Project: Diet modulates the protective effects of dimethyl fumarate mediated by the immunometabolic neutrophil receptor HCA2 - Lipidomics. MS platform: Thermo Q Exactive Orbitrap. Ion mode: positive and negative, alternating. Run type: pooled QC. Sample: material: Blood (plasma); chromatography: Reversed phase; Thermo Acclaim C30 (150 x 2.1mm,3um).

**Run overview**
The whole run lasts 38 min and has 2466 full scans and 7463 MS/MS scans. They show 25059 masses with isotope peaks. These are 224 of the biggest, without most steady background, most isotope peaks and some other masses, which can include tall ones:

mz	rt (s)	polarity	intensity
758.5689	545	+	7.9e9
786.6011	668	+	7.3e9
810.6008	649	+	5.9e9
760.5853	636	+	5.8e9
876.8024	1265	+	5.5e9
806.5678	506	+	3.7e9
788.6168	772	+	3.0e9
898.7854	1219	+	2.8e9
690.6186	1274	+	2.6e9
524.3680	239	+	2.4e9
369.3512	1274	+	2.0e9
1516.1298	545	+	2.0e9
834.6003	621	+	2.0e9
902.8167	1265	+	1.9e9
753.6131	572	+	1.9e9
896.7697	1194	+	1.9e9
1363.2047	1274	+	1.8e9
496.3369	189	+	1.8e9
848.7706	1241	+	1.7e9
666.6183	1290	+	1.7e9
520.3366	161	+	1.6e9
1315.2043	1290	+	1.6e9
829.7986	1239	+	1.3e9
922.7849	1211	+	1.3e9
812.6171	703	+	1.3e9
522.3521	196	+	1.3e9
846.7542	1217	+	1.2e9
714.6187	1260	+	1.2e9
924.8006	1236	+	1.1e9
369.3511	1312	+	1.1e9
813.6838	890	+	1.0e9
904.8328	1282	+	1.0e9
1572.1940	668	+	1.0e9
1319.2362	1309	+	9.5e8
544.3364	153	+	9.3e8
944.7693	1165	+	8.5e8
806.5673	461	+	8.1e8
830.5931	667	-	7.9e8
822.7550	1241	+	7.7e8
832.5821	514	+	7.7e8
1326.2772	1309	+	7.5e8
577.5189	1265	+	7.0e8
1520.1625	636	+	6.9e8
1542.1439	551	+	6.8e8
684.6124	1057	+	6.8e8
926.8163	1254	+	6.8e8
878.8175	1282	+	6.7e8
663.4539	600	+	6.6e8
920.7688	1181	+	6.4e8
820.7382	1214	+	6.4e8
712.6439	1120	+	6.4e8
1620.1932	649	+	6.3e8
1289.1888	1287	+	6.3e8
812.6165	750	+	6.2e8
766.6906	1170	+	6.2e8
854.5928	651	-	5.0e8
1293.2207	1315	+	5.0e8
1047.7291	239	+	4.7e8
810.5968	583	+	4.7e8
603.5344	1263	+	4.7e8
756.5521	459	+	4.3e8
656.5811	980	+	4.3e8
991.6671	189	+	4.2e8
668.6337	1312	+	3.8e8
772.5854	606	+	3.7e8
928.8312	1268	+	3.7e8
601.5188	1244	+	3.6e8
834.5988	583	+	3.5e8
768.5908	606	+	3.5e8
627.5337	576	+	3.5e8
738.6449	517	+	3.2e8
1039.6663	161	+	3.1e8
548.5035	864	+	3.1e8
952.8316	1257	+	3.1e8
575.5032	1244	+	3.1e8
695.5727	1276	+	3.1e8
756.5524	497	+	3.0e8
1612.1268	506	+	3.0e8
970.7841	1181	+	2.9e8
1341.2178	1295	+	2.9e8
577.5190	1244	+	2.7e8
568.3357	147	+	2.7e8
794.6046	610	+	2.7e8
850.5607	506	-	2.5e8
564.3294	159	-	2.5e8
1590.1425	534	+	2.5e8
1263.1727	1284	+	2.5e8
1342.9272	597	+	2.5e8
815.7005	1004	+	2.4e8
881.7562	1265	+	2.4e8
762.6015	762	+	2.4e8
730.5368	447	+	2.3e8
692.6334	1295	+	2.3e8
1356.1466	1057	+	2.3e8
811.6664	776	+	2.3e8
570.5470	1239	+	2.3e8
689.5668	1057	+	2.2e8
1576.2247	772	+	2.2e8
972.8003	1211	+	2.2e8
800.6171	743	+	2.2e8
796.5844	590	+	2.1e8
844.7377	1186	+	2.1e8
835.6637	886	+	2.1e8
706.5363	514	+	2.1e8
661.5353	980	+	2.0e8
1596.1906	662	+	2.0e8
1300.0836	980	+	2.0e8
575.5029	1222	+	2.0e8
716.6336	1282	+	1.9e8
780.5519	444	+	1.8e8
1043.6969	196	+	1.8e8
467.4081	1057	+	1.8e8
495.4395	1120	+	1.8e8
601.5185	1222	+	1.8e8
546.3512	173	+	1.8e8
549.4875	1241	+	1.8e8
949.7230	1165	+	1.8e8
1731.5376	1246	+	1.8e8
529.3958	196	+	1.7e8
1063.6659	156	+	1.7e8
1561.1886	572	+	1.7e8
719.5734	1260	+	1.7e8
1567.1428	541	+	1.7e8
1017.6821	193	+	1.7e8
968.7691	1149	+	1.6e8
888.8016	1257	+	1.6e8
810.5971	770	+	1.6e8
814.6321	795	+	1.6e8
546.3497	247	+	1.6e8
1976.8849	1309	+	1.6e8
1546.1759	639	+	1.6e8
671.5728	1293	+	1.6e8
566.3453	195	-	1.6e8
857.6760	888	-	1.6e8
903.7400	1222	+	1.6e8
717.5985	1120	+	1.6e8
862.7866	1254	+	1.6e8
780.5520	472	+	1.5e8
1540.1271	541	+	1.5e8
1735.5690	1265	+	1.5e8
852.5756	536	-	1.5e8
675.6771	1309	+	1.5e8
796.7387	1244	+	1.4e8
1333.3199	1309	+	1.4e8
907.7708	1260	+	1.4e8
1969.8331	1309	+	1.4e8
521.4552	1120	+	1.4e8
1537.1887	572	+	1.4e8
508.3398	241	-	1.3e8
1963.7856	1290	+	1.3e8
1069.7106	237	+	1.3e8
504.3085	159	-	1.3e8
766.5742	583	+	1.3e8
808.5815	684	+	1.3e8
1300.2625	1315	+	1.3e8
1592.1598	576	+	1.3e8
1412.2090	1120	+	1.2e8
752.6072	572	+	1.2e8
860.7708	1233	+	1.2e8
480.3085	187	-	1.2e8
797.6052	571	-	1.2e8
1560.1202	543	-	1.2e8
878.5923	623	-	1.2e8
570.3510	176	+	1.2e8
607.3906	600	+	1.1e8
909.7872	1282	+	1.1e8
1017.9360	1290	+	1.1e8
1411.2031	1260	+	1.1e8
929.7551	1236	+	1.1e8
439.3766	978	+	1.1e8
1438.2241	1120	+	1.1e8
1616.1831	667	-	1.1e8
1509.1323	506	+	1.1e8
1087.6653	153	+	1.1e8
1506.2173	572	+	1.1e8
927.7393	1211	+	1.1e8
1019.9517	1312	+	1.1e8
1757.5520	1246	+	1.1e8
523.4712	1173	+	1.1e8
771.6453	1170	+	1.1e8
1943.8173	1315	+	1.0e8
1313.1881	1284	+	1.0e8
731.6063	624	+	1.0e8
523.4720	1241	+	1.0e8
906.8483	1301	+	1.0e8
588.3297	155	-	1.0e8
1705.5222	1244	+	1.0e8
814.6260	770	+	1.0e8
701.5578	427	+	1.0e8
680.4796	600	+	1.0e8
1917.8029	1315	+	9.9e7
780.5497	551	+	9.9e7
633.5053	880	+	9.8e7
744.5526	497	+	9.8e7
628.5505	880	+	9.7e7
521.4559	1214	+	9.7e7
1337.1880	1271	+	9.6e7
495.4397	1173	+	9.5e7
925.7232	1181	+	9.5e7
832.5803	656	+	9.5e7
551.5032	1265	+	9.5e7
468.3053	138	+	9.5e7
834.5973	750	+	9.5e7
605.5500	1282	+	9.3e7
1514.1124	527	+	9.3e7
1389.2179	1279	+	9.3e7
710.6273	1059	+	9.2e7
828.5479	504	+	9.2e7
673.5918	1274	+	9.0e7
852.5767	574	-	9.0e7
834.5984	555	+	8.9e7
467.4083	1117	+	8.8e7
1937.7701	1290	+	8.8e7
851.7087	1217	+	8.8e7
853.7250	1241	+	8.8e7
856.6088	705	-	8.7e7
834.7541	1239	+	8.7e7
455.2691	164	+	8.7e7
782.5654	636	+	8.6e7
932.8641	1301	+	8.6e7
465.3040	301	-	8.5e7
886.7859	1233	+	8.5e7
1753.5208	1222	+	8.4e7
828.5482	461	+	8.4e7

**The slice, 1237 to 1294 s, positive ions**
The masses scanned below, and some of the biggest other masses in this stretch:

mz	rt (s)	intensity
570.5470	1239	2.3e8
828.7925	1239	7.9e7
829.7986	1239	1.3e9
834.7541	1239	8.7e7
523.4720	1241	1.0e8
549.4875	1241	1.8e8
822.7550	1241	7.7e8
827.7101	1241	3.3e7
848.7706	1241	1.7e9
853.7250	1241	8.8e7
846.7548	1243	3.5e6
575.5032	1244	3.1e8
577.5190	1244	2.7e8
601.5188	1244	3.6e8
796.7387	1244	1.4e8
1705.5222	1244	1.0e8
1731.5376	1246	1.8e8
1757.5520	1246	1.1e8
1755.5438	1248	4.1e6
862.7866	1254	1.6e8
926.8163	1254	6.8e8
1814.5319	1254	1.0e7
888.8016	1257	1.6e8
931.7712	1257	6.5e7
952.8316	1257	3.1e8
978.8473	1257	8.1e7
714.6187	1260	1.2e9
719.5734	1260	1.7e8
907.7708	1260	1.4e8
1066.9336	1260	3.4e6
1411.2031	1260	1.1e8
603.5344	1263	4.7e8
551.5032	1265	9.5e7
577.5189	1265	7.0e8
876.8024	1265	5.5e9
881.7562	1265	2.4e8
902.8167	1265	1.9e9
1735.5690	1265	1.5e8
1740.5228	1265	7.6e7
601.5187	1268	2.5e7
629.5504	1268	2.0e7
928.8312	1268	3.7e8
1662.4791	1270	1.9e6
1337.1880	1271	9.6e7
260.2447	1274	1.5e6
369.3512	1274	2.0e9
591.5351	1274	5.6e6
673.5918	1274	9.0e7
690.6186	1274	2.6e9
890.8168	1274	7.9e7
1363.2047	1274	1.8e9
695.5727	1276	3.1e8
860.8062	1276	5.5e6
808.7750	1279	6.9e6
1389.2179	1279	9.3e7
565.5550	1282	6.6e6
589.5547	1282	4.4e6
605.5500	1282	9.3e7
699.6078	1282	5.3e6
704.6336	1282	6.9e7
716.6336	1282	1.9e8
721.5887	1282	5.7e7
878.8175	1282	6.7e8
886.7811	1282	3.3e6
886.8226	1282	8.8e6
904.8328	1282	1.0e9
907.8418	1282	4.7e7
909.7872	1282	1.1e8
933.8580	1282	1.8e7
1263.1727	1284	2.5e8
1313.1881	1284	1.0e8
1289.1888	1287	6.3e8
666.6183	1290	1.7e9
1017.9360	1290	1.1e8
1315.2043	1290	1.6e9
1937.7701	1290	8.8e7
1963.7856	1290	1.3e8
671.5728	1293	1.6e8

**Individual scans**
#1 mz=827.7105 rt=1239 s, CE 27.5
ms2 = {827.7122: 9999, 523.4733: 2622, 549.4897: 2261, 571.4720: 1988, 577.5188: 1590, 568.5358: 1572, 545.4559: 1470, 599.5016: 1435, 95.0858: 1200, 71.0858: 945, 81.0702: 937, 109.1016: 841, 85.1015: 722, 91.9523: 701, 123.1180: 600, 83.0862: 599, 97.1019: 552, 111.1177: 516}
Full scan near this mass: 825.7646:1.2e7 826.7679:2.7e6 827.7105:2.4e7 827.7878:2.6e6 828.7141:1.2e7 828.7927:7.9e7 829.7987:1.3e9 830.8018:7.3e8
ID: Ion C51H96NaO6+, likely [M+Na]+ of C51H96O6; structure open. (p = 0.91). Class: Glycerolipids.
Peak formulas, by exact mass: 827.7122 C51H96NaO6+ (precursor); 599.5016 C37H68NaO4+; 571.4720 C35H64NaO4+; 123.1180 C9H15+; 111.1177 C8H15+; 109.1016 C8H13+; 97.1019 C7H13+; 95.0858 C7H11+; 85.1015 C6H13+; 83.0862 C6H11+; 81.0702 C6H9+; 71.0858 C5H11+

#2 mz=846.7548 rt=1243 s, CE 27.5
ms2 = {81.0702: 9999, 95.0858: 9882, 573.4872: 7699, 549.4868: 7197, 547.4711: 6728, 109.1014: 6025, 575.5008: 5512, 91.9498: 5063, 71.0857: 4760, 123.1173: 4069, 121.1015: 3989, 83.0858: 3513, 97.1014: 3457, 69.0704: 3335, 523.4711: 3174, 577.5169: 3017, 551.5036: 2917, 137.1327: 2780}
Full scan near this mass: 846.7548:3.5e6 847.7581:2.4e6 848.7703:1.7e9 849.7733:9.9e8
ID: Ion formula C53H100NO6+; adduct and structure open. (p = 1.00).
Peak formulas, by exact mass: 577.5169 C37H69O4+; 575.5008 C37H67O4+; 573.4872 C37H65O4+; 551.5036 C35H67O4+; 549.4868 C35H65O4+; 547.4711 C35H63O4+; 523.4711 C33H63O4+; 137.1327 C10H17+; 123.1173 C9H15+; 121.1015 C9H13+; 109.1014 C8H13+; 97.1014 C7H13+; 95.0858 C7H11+; 83.0858 C6H11+; 81.0702 C6H9+; 71.0857 C5H11+; 69.0704 C5H9+

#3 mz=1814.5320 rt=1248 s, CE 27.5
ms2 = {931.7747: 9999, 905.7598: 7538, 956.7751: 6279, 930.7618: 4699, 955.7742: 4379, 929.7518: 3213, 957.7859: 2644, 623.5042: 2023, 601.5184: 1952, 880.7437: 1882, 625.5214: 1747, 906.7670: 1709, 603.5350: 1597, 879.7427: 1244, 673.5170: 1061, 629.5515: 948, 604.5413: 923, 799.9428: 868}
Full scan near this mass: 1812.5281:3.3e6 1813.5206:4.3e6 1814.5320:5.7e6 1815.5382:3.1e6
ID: Ion formula C118H205O12+; adduct and structure open. This ion alone may not settle the call. Some main peaks are unassigned, so the spectrum may be mixed.

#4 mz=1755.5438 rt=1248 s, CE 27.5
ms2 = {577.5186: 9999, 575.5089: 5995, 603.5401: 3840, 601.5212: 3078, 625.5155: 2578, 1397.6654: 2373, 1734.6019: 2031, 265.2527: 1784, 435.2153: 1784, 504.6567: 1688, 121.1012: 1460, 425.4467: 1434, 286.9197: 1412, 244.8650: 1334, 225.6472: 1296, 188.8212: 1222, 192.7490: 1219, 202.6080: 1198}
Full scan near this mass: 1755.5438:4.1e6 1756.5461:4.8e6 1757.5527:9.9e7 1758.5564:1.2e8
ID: Ion formula probably C112H204NO12+. This ion alone may not settle the call. Some main peaks are unassigned, so the spectrum may be mixed.

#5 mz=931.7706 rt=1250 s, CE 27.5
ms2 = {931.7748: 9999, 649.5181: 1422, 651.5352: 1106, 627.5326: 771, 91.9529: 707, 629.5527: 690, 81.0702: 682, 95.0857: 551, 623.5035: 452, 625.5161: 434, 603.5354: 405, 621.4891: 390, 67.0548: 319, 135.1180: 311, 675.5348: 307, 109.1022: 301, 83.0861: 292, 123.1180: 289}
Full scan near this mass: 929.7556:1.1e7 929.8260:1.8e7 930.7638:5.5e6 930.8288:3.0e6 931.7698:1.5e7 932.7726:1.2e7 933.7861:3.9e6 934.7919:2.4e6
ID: Ion C59H104NaO6+, likely [M+Na]+ of C59H104O6; structure open. (p = 0.91).
Peak formulas, by exact mass: 931.7748 C59H104NaO6+ (precursor); 675.5348 C43H72NaO4+; 135.1180 C10H15+; 123.1180 C9H15+; 109.1022 C8H13+; 95.0857 C7H11+; 83.0861 C6H11+; 81.0702 C6H9+; 67.0548 C5H7+

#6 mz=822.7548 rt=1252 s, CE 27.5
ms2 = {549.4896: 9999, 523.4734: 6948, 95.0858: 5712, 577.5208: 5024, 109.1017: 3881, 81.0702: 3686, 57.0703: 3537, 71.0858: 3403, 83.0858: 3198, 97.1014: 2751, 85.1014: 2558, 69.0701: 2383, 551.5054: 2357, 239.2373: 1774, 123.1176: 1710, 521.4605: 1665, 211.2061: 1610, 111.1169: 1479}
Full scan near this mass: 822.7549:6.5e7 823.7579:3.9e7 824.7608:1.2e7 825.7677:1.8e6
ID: This mass peaks at the same time as that of scan 1, and together they fit one molecule, C51H96O6, as [M+Na]+ there and [M+NH4]+ here. [M+NH4]+ of TG 48:1, C51H96O6 (rule-based lipid annotation). Sum composition; the individual chains are not resolved.
Peak formulas, by exact mass: 577.5208 C37H69O4+; 551.5054 C35H67O4+; 549.4896 C35H65O4+; 523.4734 C33H63O4+; 521.4605 C33H61O4+; 239.2373 C16H31O+; 211.2061 C14H27O+; 123.1176 C9H15+; 111.1169 C8H15+; 109.1017 C8H13+; 97.1014 C7H13+; 95.0858 C7H11+; 85.1014 C6H13+; 83.0858 C6H11+; 81.0702 C6H9+; 71.0858 C5H11+; 69.0701 C5H9+; 57.0703 C4H9+

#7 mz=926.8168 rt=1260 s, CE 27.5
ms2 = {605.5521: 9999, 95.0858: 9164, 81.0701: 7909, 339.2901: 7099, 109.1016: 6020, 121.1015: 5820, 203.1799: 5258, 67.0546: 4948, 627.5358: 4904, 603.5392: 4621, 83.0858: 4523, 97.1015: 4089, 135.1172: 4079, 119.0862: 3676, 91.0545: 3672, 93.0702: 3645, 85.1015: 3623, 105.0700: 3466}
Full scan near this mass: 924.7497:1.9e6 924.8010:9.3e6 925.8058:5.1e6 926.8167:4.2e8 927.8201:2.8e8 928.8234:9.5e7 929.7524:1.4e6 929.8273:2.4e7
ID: Elutes with scan 5, and the two masses fit one molecule, C59H104O6, as [M+Na]+ there and [M+NH4]+ here. Lipid: TG 56:5 (C59H104O6, [M+NH4]+). Sum composition; the individual chains are not resolved.
Peak formulas, by exact mass: 627.5358 C41H71O4+; 605.5521 C39H73O4+; 603.5392 C39H71O4+; 339.2901 C21H39O3+; 203.1799 C15H23+; 135.1172 C10H15+; 121.1015 C9H13+; 119.0862 C9H11+; 109.1016 C8H13+; 105.0700 C8H9+; 97.1015 C7H13+; 95.0858 C7H11+; 93.0702 C7H9+; 91.0545 C7H7+; 85.1015 C6H13+; 83.0858 C6H11+; 81.0701 C6H9+; 67.0546 C5H7+

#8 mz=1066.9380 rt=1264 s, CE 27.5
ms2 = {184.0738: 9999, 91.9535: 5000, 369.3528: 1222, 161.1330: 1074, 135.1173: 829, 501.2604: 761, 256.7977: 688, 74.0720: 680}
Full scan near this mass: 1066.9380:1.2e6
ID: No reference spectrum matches. Formula: undetermined. Small ions: 161.1330 C12H17+, 135.1173 C10H15+, 74.0720 C2H8N3+.

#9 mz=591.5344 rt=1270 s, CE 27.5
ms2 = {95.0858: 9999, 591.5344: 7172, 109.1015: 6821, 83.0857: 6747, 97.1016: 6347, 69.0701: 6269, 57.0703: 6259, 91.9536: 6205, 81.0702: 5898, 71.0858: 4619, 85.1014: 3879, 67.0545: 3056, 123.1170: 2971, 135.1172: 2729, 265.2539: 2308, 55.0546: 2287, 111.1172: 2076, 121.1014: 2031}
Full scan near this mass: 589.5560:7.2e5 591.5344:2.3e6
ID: Ion formula C38H71O4+; adduct and structure open. (p = 0.95).
Peak formulas, by exact mass: 591.5344 C38H71O4+ (precursor); 265.2539 C18H33O+; 135.1172 C10H15+; 123.1170 C9H15+; 121.1014 C9H13+; 111.1172 C8H15+; 109.1015 C8H13+; 97.1016 C7H13+; 95.0858 C7H11+; 85.1014 C6H13+; 83.0857 C6H11+; 81.0702 C6H9+; 71.0858 C5H11+; 69.0701 C5H9+; 67.0545 C5H7+; 57.0703 C4H9+; 55.0546 C4H7+

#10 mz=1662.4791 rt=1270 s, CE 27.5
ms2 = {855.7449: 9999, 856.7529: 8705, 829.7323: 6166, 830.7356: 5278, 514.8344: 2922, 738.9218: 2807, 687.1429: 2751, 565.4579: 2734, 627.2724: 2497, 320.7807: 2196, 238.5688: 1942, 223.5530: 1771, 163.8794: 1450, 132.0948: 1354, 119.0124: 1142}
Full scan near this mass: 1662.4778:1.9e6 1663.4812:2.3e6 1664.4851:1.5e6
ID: Ion formula probably C106H197O12+. This ion alone may not settle the call. Some main peaks are unassigned, so the spectrum may be mixed.

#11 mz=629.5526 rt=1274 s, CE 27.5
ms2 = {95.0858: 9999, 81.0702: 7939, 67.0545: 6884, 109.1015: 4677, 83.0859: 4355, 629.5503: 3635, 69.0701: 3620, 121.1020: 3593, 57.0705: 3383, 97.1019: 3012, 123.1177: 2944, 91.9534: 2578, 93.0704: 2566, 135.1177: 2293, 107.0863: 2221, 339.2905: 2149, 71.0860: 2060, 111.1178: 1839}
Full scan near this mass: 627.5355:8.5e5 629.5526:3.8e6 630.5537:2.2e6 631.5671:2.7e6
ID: Ion formula probably C41H73O4+.
Peak formulas, by exact mass: 629.5503 C41H73O4+ (precursor); 339.2905 C21H39O3+; 135.1177 C10H15+; 123.1177 C9H15+; 121.1020 C9H13+; 111.1178 C8H15+; 109.1015 C8H13+; 107.0863 C8H11+; 97.1019 C7H13+; 95.0858 C7H11+; 93.0704 C7H9+; 83.0859 C6H11+; 81.0702 C6H9+; 71.0860 C5H11+; 69.0701 C5H9+; 67.0545 C5H7+; 57.0705 C4H9+

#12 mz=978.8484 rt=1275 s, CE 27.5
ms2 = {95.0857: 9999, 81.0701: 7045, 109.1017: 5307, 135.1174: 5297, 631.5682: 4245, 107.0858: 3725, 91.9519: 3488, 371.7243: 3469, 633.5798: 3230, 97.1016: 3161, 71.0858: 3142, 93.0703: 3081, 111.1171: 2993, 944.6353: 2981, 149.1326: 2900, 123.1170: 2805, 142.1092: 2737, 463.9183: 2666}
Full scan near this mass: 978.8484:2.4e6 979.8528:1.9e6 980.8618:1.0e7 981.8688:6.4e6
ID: Ion formula probably C63H112NO6+.
Peak formulas, by exact mass: 633.5798 C41H77O4+; 631.5682 C41H75O4+; 149.1326 C11H17+; 135.1174 C10H15+; 123.1170 C9H15+; 111.1171 C8H15+; 109.1017 C8H13+; 107.0858 C8H11+; 97.1016 C7H13+; 95.0857 C7H11+; 93.0703 C7H9+; 81.0701 C6H9+; 71.0858 C5H11+

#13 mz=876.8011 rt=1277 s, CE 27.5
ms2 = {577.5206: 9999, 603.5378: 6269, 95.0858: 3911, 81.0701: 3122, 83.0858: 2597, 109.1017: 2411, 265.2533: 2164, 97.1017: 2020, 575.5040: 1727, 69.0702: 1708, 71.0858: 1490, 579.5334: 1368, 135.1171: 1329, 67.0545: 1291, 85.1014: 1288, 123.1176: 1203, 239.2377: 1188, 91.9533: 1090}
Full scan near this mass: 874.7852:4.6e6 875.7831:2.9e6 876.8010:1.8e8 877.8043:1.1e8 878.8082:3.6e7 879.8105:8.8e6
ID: triacylglycerol; TG 52:2; C55H102O6; [M+NH4]+.
Peak formulas, by exact mass: 603.5378 C39H71O4+; 579.5334 C37H71O4+; 577.5206 C37H69O4+; 575.5040 C37H67O4+; 265.2533 C18H33O+; 239.2377 C16H31O+; 135.1171 C10H15+; 123.1176 C9H15+; 109.1017 C8H13+; 97.1017 C7H13+; 95.0858 C7H11+; 85.1014 C6H13+; 83.0858 C6H11+; 81.0701 C6H9+; 71.0858 C5H11+; 69.0702 C5H9+; 67.0545 C5H7+

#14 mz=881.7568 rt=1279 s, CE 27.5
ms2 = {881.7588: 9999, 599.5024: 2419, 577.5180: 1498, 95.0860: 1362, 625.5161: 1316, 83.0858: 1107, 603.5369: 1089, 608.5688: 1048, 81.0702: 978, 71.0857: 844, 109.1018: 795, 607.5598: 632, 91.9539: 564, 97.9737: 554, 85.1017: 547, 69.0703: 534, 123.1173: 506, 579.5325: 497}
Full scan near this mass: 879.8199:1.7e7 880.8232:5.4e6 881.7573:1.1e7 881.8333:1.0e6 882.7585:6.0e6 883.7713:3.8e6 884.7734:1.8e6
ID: Elutes with scan 13, and together they fit one molecule, C55H102O6, as [M+NH4]+ there and [M+Na]+ here. That would make the ion C55H102NaO6+.
Peak formulas, by exact mass: 881.7588 C55H102NaO6+ (precursor); 625.5161 C39H70NaO4+; 123.1173 C9H15+; 109.1018 C8H13+; 95.0860 C7H11+; 85.1017 C6H13+; 83.0858 C6H11+; 81.0702 C6H9+; 71.0857 C5H11+; 69.0703 C5H9+

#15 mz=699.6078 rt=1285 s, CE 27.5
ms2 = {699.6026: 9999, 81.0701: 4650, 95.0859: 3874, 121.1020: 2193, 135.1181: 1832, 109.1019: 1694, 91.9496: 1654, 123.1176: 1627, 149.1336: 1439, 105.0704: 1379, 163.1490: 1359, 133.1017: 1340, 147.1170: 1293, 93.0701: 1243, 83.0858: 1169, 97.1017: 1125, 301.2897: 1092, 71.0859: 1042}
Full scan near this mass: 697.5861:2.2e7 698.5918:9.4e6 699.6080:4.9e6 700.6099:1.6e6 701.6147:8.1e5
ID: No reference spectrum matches. Candidate ion formulas, none certain: C49H79O2+ 0.46. Small ions: 163.1490 C12H19+, 149.1336 C11H17+, 147.1170 C11H15+, 135.1181 C10H15+, 133.1017 C10H13+, 123.1176 C9H15+, 121.1020 C9H13+, 109.1019 C8H13+, 105.0704 C8H9+, 97.1017 C7H13+, 95.0859 C7H11+, 93.0701 C7H9+, 83.0858 C6H11+, 81.0701 C6H9+, 71.0859 C5H11+.

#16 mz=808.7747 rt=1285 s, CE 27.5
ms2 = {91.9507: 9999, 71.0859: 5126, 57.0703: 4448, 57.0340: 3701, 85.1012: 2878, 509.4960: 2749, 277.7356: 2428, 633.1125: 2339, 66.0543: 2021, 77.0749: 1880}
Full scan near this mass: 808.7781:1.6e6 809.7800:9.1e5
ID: Ion formula probably C51H102NO5+. (p = 0.50).
Peak formulas, by exact mass: 509.4960 C33H65O3+; 85.1012 C6H13+; 71.0859 C5H11+; 57.0703 C4H9+; 57.0340 C3H5O+

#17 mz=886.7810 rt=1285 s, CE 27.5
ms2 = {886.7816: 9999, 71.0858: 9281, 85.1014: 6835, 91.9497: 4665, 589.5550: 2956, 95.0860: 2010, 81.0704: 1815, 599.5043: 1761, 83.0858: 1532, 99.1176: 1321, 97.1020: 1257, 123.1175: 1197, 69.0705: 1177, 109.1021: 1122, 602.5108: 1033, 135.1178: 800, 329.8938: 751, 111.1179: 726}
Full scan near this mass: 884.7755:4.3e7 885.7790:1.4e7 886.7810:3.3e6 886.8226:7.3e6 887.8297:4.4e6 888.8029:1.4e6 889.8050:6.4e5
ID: Ion formula C54H105NNaO6+; adduct and structure open. This ion alone may not settle the call. (p = 0.95).
Peak formulas, by exact mass: 886.7816 C54H105NNaO6+ (precursor); 602.5108 C36H69NNaO4+; 599.5043 C37H68NaO4+; 135.1178 C10H15+; 123.1175 C9H15+; 111.1179 C8H15+; 109.1021 C8H13+; 99.1176 C7H15+; 97.1020 C7H13+; 95.0860 C7H11+; 85.1014 C6H13+; 83.0858 C6H11+; 81.0704 C6H9+; 71.0858 C5H11+; 69.0705 C5H9+

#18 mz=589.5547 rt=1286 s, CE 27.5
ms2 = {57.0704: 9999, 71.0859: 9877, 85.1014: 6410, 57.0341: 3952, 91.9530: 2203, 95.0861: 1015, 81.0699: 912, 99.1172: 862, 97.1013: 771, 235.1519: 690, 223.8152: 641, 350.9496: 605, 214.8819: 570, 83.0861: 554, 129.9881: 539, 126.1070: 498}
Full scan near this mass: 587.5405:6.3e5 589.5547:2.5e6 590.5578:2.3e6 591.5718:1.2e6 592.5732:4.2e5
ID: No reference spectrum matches. Formula: undetermined. Small ions: 99.1172 C7H15+, 97.1013 C7H13+, 95.0861 C7H11+, 85.1014 C6H13+, 83.0861 C6H11+, 81.0699 C6H9+, 71.0859 C5H11+, 57.0704 C4H9+, 57.0341 C3H5O+.

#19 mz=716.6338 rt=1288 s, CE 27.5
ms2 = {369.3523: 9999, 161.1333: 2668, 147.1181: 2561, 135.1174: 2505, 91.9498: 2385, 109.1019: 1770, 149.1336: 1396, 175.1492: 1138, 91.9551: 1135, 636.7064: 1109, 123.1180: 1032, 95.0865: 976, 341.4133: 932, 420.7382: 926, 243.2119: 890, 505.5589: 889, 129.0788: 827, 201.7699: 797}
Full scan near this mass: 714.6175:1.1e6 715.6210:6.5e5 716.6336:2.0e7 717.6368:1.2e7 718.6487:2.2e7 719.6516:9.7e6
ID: Level 3: CE 22:5 | C49H78O2 | [M+NH4]+.
Peak formulas, by exact mass: 369.3523 C27H45+; 243.2119 C18H27+; 175.1492 C13H19+; 161.1333 C12H17+; 149.1336 C11H17+; 147.1181 C11H15+; 135.1174 C10H15+; 123.1180 C9H15+; 109.1019 C8H13+; 95.0865 C7H11+

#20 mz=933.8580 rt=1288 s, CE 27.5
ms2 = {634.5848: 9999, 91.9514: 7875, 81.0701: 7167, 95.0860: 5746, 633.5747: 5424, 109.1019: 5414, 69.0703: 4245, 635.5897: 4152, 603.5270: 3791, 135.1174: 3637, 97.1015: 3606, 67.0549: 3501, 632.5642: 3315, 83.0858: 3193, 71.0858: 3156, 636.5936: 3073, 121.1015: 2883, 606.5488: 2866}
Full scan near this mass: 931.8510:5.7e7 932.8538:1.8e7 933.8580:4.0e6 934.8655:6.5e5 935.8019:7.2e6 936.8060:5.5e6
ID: Ion formula C58H113N2O6+; adduct and structure open. This ion alone may not settle the call. (p = 0.97).
Peak formulas, by exact mass: 636.5936 C40H78NO4+; 633.5747 C36H77N2O6+; 632.5642 C40H74NO4+; 606.5488 C38H72NO4+; 603.5270 C38H69NO4+•; 135.1174 C10H15+; 121.1015 C9H13+; 109.1019 C8H13+; 97.1015 C7H13+; 95.0860 C7H11+; 83.0858 C6H11+; 81.0701 C6H9+; 71.0858 C5H11+; 69.0703 C5H9+; 67.0549 C5H7+

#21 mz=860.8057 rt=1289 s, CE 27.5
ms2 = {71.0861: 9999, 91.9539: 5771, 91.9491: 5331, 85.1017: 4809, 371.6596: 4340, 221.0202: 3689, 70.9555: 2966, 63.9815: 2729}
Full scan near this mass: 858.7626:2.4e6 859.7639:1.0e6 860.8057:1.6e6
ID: Ion formula probably C55H106NO5+. A better scan would help confirm this. Some main peaks are unassigned, so the spectrum may be mixed.

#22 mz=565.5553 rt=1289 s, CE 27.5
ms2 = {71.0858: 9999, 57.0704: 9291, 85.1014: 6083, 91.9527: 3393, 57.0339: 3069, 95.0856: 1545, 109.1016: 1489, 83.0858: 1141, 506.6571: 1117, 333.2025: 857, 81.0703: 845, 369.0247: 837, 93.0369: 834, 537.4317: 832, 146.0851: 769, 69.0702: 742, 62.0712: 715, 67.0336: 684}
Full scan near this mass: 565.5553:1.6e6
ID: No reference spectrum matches. Candidate ion formulas, none certain: C37H73O3+ 0.61. Top candidate: [M+H]+ of C37H72O3. Under C37H73O3+: peaks explained: 109.1016 C8H13+, 95.0856 C7H11+, 85.1014 C6H13+, 83.0858 C6H11+, 81.0703 C6H9+, 71.0858 C5H11+, 69.0702 C5H9+, 57.0704 C4H9+, 57.0339 C3H5O+.

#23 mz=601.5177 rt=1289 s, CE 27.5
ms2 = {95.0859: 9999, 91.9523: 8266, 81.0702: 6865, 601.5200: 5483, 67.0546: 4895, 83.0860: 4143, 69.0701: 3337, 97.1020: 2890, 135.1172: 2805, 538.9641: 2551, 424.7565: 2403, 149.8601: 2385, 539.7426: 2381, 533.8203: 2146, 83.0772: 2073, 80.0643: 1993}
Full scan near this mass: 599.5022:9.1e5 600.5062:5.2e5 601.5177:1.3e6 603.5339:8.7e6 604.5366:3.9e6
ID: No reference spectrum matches. Formula: undetermined. Small ions: 135.1172 C10H15+, 97.1020 C7H13+, 95.0859 C7H11+, 83.0860 C6H11+, 81.0702 C6H9+, 69.0701 C5H9+, 67.0546 C5H7+.

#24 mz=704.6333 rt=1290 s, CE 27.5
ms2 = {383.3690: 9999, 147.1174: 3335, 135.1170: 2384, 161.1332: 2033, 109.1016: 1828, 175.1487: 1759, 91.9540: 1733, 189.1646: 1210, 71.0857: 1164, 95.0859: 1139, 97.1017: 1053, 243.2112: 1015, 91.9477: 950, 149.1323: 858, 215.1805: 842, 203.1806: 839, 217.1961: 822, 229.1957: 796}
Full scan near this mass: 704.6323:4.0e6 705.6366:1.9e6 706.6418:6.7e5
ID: Ion C48H82NO2+, likely [M+NH4]+ of C48H78O2; structure open. (p = 0.94).
Peak formulas, by exact mass: 383.3690 C28H47+; 243.2112 C18H27+; 229.1957 C17H25+; 217.1961 C16H25+; 215.1805 C16H23+; 203.1806 C15H23+; 189.1646 C14H21+; 175.1487 C13H19+; 161.1332 C12H17+; 149.1323 C11H17+; 147.1174 C11H15+; 135.1170 C10H15+; 109.1016 C8H13+; 97.1017 C7H13+; 95.0859 C7H11+; 71.0857 C5H11+
Possible structures for C48H78O2 [M+NH4]+ (probability): 11% CCCCCC=CCC=CCC=CCCCCCCC(=O)OC1CCC2(C)C(=CCC3C2CCC2(C)C(C(C)C=CC(C)C(C)C)CCC32)C1; 4% CCC=CCC=CCC=CCC=CCCCCCC(=O)OC1CCC2(C)C(=CCC3C2CCC2(C)C(C(C)CCC(CC)C(C)C)CCC32)C1; 85% something else

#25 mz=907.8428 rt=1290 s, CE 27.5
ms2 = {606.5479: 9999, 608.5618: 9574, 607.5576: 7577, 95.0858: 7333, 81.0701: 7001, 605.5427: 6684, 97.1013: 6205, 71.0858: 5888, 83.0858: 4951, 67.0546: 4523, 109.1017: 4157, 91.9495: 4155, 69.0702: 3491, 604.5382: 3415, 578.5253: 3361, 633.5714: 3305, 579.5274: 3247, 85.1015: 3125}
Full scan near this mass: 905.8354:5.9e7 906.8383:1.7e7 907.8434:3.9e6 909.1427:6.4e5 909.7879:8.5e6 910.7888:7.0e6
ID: Ion formula C56H111N2O6+; adduct and structure open. This ion alone may not settle the call. (p = 0.94).
Peak formulas, by exact mass: 633.5714 C40H75NO4+•; 608.5618 C38H74NO4+; 606.5479 C38H72NO4+; 605.5427 C38H71NO4+•; 109.1017 C8H13+; 97.1013 C7H13+; 95.0858 C7H11+; 85.1015 C6H13+; 83.0858 C6H11+; 81.0701 C6H9+; 71.0858 C5H11+; 69.0702 C5H9+; 67.0546 C5H7+

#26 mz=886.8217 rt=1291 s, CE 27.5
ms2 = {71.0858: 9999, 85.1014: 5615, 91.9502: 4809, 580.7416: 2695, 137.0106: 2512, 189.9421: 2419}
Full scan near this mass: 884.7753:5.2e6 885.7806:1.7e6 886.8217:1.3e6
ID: Ion formula C57H108NO5+; adduct and structure open. A better scan would help confirm this. (p = 0.91).
Peak formulas, by exact mass: 85.1014 C6H13+; 71.0858 C5H11+

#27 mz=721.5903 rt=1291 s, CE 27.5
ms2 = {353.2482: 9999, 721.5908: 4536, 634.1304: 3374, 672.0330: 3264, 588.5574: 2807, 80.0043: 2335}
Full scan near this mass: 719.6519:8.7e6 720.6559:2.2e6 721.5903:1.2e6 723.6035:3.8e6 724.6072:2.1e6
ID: Appears at about the same time as scan 19, and the two masses fit one molecule, C49H78O2, as [M+NH4]+ there and [M+Na]+ here. The ion is then C49H78NaO2+.

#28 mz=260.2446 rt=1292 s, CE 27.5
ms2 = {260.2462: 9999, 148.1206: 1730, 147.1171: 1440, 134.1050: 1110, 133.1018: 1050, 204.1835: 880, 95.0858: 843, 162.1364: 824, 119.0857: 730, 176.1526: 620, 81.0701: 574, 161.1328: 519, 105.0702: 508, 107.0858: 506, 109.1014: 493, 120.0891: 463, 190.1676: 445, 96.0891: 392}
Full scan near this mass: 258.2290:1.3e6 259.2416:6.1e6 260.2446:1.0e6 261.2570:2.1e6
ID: Ion formula probably C19H31+. The selected precursor is its M+1 isotope peak. (p = 0.83)

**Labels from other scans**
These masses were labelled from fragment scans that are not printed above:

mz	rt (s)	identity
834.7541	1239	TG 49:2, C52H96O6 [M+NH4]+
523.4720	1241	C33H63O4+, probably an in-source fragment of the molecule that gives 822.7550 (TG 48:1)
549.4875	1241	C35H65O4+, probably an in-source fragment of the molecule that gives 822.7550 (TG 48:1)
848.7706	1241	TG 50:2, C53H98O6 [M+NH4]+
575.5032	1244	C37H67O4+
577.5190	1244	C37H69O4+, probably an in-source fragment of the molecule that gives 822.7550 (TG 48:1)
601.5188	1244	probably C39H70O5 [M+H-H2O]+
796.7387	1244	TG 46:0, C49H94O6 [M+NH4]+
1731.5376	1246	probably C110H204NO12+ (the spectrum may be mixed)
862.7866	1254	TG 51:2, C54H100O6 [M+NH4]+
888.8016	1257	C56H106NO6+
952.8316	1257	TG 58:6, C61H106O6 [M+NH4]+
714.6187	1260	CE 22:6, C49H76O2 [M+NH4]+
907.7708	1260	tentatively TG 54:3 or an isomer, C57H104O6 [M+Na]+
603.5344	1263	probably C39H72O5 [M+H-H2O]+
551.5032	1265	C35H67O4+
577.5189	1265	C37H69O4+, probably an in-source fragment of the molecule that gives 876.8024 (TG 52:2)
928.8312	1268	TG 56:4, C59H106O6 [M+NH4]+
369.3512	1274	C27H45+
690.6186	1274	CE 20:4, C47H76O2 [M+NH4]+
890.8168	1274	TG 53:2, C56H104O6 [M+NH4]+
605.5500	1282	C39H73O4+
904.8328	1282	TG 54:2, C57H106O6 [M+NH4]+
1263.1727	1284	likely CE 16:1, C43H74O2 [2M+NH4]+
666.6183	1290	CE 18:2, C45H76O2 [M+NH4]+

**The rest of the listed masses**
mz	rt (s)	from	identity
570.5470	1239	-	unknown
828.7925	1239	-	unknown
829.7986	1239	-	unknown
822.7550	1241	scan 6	TG 48:1, C51H96O6 [M+NH4]+
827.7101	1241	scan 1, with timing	probably [M+Na]+ of the molecule that gives 822.7550 (TG 48:1)
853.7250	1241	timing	probably [M+Na]+ of the molecule that gives 848.7706 (TG 50:2)
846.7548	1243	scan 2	C53H100NO6+
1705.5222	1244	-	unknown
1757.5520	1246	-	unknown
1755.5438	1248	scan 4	tentatively C112H204NO12+ (the spectrum may be mixed)
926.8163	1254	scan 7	TG 56:5, C59H104O6 [M+NH4]+
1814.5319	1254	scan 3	probably C118H205O12+ (the spectrum may be mixed)
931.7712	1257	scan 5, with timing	probably [M+Na]+ of the molecule that gives 926.8163 (TG 56:5)
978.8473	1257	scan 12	tentatively C63H112NO6+
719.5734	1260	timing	probably [M+Na]+ of the molecule that gives 714.6187 (CE 22:6)
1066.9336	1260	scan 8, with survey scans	probably an isotope peak of 1065.9330
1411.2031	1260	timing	probably [2M+NH4]+ of the molecule that gives 714.6187 (CE 22:6)
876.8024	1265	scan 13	TG 52:2, C55H102O6 [M+NH4]+
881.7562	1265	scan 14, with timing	probably [M+Na]+ of the molecule that gives 876.8024 (TG 52:2)
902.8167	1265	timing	probably [M+NH4]+ of the molecule that gives 907.7708 (tentatively TG 54:3 or an isomer)
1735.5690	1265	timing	probably [2M+NH4]+ of the molecule that gives 876.8024 (TG 52:2)
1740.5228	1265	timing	probably [2M+Na]+ of the molecule that gives 876.8024 (TG 52:2)
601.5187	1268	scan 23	unknown
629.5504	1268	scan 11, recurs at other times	tentatively C41H73O4+ (perhaps background, or a peak's tail)
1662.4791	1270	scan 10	tentatively C106H197O12+ (the spectrum may be mixed)
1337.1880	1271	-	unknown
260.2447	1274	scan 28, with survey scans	probably an isotope peak of 259.2416
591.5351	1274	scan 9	C38H71O4+
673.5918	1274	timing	probably [M+H]+ of the molecule that gives 690.6186 (CE 20:4)
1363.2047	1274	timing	probably [2M+NH4]+ of the molecule that gives 690.6186 (CE 20:4)
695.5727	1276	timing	probably [M+Na]+ of the molecule that gives 690.6186 (CE 20:4)
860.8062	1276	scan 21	tentatively C55H106NO5+ (the spectrum may be mixed)
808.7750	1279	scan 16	tentatively C51H102NO5+
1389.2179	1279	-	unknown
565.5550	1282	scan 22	unknown
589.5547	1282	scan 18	unknown
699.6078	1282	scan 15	unknown
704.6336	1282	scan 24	probably C48H78O2 [M+NH4]+
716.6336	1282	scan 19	CE 22:5, C49H78O2 [M+NH4]+
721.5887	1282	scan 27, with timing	probably [M+Na]+ of the molecule that gives 716.6336 (CE 22:5)
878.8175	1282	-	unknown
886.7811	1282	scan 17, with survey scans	probably an isotope peak of 883.7722, and not the ion that its scan alone suggests
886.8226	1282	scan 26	probably C57H108NO5+
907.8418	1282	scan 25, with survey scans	probably an isotope peak of 904.8328, and not the ion that its scan alone suggests
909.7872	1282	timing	probably [M+Na]+ of the molecule that gives 904.8328 (TG 54:2)
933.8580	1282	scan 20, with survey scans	probably an isotope peak of 930.8476, and not the ion that its scan alone suggests
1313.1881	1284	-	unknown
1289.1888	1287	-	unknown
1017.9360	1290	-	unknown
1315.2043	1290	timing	probably [2M+NH4]+ of the molecule that gives 666.6183 (CE 18:2)
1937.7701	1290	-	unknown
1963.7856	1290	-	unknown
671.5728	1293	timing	probably [M+Na]+ of the molecule that gives 666.6183 (CE 18:2)

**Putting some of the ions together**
- At 1241 s, 5 masses probably come from one molecule, TG 48:1 (C51H96O6): 822.7550 [M+NH4]+, 827.7101 [M+Na]+, 523.4720 fragment, 549.4875 fragment and 577.5190 fragment.
- At 1241 s, 2 masses probably come from one molecule, TG 50:2 (C53H98O6): 848.7706 [M+NH4]+ and 853.7250 [M+Na]+.
- At 1254 s, 2 masses probably come from one molecule, TG 56:5 (C59H104O6): 926.8163 [M+NH4]+ and 931.7712 [M+Na]+.
- At 1260 s, 3 masses probably come from one molecule, CE 22:6 (C49H76O2): 714.6187 [M+NH4]+, 719.5734 [M+Na]+ and 1411.2031 [2M+NH4]+.
- At 1260 s, 2 masses probably come from one molecule, tentatively TG 54:3 or an isomer (C57H104O6): 907.7708 [M+Na]+ and 902.8167 [M+NH4]+.
- At 1265 s, 5 masses probably come from one molecule, TG 52:2 (C55H102O6): 876.8024 [M+NH4]+, 881.7562 [M+Na]+, 1740.5228 [2M+Na]+, 1735.5690 [2M+NH4]+ and 577.5189 fragment.
- At 1274 s, 4 masses probably come from one molecule, CE 20:4 (C47H76O2): 690.6186 [M+NH4]+, 673.5918 [M+H]+, 695.5727 [M+Na]+ and 1363.2047 [2M+NH4]+.
- At 1282 s, 2 masses probably come from one molecule, CE 22:5 (C49H78O2): 716.6336 [M+NH4]+ and 721.5887 [M+Na]+.
- At 1282 s, 2 masses probably come from one molecule, TG 54:2 (C57H106O6): 904.8328 [M+NH4]+ and 909.7872 [M+Na]+.
- At 1290 s, 3 masses probably come from one molecule, CE 18:2 (C45H76O2): 666.6183 [M+NH4]+, 671.5728 [M+Na]+ and 1315.2043 [2M+NH4]+.